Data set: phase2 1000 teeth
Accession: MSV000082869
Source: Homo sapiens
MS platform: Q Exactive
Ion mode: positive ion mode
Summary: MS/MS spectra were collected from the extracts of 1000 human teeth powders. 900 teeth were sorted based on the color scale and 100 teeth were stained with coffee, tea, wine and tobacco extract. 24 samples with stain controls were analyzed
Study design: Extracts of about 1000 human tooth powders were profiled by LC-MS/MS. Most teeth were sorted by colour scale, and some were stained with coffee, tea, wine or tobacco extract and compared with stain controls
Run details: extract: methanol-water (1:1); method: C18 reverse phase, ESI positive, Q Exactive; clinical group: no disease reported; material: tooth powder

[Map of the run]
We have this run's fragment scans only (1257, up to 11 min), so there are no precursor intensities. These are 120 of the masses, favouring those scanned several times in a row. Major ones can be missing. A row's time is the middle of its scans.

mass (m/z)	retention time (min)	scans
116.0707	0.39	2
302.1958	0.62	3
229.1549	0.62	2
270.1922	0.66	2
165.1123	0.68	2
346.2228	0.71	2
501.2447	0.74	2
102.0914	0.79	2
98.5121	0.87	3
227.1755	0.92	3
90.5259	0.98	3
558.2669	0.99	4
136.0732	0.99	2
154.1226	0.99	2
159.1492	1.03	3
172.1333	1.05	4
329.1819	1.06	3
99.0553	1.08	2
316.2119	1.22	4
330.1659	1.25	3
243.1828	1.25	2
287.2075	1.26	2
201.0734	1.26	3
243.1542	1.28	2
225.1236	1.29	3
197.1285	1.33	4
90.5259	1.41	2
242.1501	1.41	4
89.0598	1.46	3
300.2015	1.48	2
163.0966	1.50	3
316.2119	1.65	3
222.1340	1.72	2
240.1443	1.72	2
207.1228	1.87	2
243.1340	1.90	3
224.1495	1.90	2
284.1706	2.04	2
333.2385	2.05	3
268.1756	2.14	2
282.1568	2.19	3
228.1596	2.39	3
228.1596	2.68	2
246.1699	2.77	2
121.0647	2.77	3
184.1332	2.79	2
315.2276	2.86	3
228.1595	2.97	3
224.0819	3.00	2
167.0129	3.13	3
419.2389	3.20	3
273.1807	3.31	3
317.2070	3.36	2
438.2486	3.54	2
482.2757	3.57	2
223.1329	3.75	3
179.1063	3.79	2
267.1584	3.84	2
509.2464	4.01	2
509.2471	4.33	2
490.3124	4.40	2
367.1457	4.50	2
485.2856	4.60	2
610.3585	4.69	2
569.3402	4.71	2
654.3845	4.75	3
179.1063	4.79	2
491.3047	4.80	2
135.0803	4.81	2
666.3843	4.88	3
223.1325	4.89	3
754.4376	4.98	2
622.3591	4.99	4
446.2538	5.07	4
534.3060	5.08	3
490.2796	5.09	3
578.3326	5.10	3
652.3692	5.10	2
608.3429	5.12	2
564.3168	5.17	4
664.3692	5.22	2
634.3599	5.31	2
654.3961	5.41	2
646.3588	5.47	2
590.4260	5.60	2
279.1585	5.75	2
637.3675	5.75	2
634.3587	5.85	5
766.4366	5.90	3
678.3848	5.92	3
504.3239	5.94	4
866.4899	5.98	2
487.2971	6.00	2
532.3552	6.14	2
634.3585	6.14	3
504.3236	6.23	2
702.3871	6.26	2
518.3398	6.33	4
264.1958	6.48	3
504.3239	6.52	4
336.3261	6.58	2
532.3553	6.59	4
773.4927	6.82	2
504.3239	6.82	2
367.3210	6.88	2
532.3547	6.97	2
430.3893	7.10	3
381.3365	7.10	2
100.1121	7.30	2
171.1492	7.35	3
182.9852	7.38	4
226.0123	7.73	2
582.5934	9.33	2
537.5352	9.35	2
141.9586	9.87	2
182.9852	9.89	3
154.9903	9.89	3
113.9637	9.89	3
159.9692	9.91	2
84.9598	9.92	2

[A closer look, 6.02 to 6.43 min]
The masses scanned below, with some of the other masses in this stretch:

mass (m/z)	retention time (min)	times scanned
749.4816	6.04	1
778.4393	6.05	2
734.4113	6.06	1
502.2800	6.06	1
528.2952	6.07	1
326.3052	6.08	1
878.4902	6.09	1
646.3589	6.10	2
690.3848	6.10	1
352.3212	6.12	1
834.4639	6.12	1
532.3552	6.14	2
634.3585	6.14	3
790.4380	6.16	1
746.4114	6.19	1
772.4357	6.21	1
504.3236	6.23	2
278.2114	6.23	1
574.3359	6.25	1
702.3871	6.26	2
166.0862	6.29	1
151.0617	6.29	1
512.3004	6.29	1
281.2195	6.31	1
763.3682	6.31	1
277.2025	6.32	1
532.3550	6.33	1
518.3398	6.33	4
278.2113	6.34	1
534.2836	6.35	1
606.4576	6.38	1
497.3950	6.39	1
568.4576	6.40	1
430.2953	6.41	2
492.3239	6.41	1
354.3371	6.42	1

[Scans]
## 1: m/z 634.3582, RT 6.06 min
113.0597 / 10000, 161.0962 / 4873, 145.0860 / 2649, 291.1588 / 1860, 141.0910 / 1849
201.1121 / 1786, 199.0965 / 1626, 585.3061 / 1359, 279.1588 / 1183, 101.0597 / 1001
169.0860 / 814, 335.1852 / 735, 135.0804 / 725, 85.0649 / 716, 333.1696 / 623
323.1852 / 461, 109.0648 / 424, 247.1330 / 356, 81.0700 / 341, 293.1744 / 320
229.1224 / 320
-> Ion C34H52NO10+, likely [M+NH4]+ of C34H48O10; structure open. Estimated probability 0.98.

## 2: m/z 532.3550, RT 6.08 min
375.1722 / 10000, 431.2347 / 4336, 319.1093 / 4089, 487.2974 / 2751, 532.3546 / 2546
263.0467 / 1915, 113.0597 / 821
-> Precursor loses C2H7N to 487.2974. Candidate ion formulas, none certain: C31H51NO4P+, score 0.41.

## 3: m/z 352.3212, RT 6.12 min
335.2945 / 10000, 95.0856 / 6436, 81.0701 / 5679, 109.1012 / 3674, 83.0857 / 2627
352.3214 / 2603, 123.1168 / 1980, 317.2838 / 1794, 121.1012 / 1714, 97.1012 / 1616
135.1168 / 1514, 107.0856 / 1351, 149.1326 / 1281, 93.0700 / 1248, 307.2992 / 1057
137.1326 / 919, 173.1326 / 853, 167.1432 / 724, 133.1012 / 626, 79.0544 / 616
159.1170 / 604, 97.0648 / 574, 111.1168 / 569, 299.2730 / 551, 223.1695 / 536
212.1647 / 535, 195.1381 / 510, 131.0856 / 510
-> Precursor loses NH3 to 335.2945, H2O + NH3 to 317.2838, CH3NO to 307.2992. A weak lead: FA 22:3, C22H38O2, [M+NH4]+. Estimated probability 0.55.

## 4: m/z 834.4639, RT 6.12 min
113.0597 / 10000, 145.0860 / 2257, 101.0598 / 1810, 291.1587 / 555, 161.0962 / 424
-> Tentative composition C44H68NO14+. Estimated probability 0.89.

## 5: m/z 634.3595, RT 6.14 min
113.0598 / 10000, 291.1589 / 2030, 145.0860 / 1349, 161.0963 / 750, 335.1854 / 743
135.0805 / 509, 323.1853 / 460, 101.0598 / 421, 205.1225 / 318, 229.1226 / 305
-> Ion C34H52NO10+, likely [M+NH4]+ of C34H48O10; structure open. Estimated probability 0.99.

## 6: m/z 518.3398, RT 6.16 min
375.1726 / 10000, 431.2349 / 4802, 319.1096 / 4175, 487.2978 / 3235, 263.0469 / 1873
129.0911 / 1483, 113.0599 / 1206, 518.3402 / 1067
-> Precursor loses CH5N to 487.2978. Low-mass fragments fit 129.0911 C7H13O2+, 113.0599 C6H9O2+. Candidate ion formulas, none certain: C30H49NO4P+, score 0.32.

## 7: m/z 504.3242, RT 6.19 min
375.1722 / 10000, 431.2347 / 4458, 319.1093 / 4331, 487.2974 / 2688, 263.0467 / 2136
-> Precursor loses NH3 to 487.2974. [M+NH4]+ of C29H43O4P; best candidate, uncertain: CC(C)(C)c1cc2c(c(C(C)(C)C)c1)OP(=O)(O)Oc1c(cc(C(C)(C)C)cc1C(C)(C)C)C2. Estimated probability 0.63.
Ranked candidates for C29H43O4P [M+NH4]+: CC(C)(C)c1cc2c(c(C(C)(C)C)c1)OP(=O)(O)Oc1c(cc(C(C)(C)C)cc1C(C)(C)C)C2 0.63; other 0.37

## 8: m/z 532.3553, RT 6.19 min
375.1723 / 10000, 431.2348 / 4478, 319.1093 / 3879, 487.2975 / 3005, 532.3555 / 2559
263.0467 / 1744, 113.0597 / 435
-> Precursor loses C2H7N to 487.2975. Candidate ion formulas, none certain: C31H51NO4P+, score 0.38.

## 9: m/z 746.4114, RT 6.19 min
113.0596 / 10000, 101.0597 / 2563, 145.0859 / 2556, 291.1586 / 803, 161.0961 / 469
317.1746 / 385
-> Low-mass fragments fit 101.0597 C5H9O2+. Candidate ion formulas, none certain: C40H60NO12+, score 0.60.

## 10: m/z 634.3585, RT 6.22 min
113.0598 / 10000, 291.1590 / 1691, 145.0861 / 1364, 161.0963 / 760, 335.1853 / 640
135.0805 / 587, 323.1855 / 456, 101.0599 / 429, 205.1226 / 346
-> Ion C34H52NO10+, likely [M+NH4]+ of C34H48O10; structure open. Estimated probability 0.99. Likely class: Benzene and substituted derivatives.

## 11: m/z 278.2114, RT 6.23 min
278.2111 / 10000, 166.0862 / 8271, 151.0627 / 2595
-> Putatively 2-Ethylhexyl 4-(dimethylamino)benzoate (C17H27NO2, [M+H]+): CCCCC(CC)COC(=O)c1ccc(N(C)C)cc1 The isomer Terbucarb (CNC(=O)Oc1c(C(C)(C)C)cc(C)cc1C(C)(C)C) fits about as well.

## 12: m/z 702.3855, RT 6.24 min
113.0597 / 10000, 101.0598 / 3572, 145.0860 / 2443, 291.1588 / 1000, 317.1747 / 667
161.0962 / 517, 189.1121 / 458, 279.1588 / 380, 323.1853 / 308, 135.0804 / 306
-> Low-mass fragments fit 145.0860 C7H13O3+, 101.0598 C5H9O2+. Candidate ion formulas, none certain: C38H56NO11+, score 0.54.

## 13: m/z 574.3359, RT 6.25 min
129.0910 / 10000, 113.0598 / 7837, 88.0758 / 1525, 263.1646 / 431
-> Low-mass fragments fit 129.0910 C7H13O2+, 113.0598 C6H9O2+, 88.0758 C4H10NO+. Candidate ion formulas, none certain: C32H48NO8+, score 0.36; C25H53NO11P+, score 0.14.

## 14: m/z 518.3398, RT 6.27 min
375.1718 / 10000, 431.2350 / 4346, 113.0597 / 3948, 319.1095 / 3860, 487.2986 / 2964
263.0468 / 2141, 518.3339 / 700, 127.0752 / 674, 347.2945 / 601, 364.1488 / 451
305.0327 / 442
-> Precursor loses CH5N to 487.2986. Low-mass fragments fit 113.0597 C6H9O2+. Candidate ion formulas, none certain: C30H49NO4P+, score 0.28.

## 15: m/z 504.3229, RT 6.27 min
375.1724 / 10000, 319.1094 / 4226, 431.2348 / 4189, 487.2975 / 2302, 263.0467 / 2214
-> Precursor loses NH3 to 487.2975. [M+NH4]+ of C29H43O4P; best candidate, uncertain: CC(C)(C)c1cc2c(c(C(C)(C)C)c1)OP(=O)(O)Oc1c(cc(C(C)(C)C)cc1C(C)(C)C)C2. Estimated probability 0.63.
Ranked candidates for C29H43O4P [M+NH4]+: CC(C)(C)c1cc2c(c(C(C)(C)C)c1)OP(=O)(O)Oc1c(cc(C(C)(C)C)cc1C(C)(C)C)C2 0.63; other 0.37

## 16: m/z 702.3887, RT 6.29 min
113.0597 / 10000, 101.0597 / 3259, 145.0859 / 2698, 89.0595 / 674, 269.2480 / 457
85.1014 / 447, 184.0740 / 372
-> Low-mass fragments fit 113.0597 C6H9O2+, 101.0597 C5H9O2+, 89.0595 C4H9O2+. Candidate ion formulas, none certain: C35H60NO11S+, score 0.23.

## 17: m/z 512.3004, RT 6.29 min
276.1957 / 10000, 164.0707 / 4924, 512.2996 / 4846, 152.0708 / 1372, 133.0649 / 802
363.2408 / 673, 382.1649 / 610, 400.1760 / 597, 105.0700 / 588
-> Tentative composition C30H42NO6+. Estimated probability 0.64.
Ranked candidates for C30H41NO6 [M+H]+: CCCCC(CC)COC(=O)C=Cc1cc(OC)c(O)c2c1CC1C3C=C(OC)C(=O)CC23CCN1C 0.13; other 0.87

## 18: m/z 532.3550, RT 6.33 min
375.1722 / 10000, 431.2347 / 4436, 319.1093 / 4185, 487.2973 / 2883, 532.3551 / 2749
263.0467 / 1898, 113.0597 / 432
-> Precursor loses C2H7N to 487.2973. Candidate ion formulas, none certain: C31H51NO4P+, score 0.39.

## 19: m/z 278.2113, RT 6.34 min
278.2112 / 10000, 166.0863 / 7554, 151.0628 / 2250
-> 2-Ethylhexyl 4-(dimethylamino)benzoate, CCCCC(CC)COC(=O)c1ccc(N(C)C)cc1; C17H27NO2, [M+H]+. No standard was run. Estimated probability 0.93. Likely class: Benzene and substituted derivatives.
Ranked candidates for C17H27NO2 [M+H]+: 2-Ethylhexyl 4-(dimethylamino)benzoate, CCCCC(CC)COC(=O)c1ccc(N(C)C)cc1 0.93; other 0.07

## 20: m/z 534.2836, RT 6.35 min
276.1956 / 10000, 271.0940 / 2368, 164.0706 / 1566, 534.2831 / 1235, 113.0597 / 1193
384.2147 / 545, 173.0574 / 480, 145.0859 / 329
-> Low-mass fragments fit 113.0597 C6H9O2+. Candidate ion formulas, none certain: C25H45NO9P+, score 0.54. The first would be C25H44NO9P as [M+H]+.

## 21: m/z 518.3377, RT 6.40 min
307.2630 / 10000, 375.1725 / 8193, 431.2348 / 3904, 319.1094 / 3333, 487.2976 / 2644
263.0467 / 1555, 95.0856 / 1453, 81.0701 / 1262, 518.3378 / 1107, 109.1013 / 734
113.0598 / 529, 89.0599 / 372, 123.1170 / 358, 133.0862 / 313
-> Precursor loses CH5N to 487.2976. Low-mass fragments fit 113.0598 C6H9O2+, 109.1013 C8H13+, 95.0856 C7H11+, 81.0701 C6H9+. Candidate ion formulas, none certain: C32H44N3O3+, score 0.18.

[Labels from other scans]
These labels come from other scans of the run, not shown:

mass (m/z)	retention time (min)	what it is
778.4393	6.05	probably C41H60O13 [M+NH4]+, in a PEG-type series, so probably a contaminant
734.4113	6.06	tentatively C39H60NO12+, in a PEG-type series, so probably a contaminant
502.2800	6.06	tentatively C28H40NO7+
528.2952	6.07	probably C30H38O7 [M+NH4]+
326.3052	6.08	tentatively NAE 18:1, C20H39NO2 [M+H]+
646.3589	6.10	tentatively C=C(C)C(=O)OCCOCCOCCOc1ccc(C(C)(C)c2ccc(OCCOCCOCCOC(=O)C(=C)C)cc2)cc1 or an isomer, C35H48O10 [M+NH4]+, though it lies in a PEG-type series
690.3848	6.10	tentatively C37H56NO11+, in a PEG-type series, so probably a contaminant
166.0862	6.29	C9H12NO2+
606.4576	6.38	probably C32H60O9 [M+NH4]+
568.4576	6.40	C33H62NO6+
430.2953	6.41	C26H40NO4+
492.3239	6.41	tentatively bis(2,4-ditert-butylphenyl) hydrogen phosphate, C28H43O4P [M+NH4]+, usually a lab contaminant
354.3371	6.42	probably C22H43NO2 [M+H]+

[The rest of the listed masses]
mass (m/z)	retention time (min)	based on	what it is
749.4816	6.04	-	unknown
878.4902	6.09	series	likely an ethoxylated polymer, one of a series 44.026 Da apart in neutral mass
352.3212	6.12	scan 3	tentatively FA 22:3, C22H38O2 [M+NH4]+
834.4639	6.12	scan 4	tentatively C44H68NO14+, in a PEG-type series, so probably a contaminant
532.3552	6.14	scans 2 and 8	unknown
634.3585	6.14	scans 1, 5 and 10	probably C34H48O10 [M+NH4]+, in a PEG-type series, so probably a contaminant
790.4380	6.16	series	likely an ethoxylated polymer, one of a series 44.026 Da apart in neutral mass
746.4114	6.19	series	likely an ethoxylated polymer, one of a series 44.026 Da apart in neutral mass
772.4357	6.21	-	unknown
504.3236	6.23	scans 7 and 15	tentatively CC(C)(C)c1cc2c(c(C(C)(C)C)c1)OP(=O)(O)Oc1c(cc(C(C)(C)C)cc1C(C)(C)C)C2, C29H43O4P [M+NH4]+, usually a lab contaminant
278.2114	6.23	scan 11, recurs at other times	putatively 2-Ethylhexyl 4-(dimethylamino)benzoate or an isomer, C17H27NO2 [M+H]+ (perhaps background, or a peak's tail)
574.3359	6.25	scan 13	unknown
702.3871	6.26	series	likely an ethoxylated polymer, one of a series 44.026 Da apart in neutral mass
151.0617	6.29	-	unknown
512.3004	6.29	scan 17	tentatively C30H42NO6+
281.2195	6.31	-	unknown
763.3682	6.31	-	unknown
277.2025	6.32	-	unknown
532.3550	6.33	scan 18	unknown
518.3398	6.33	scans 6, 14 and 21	unknown
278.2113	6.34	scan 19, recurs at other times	2-Ethylhexyl 4-(dimethylamino)benzoate, C17H27NO2 [M+H]+ (perhaps background, or a peak's tail)
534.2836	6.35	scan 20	unknown
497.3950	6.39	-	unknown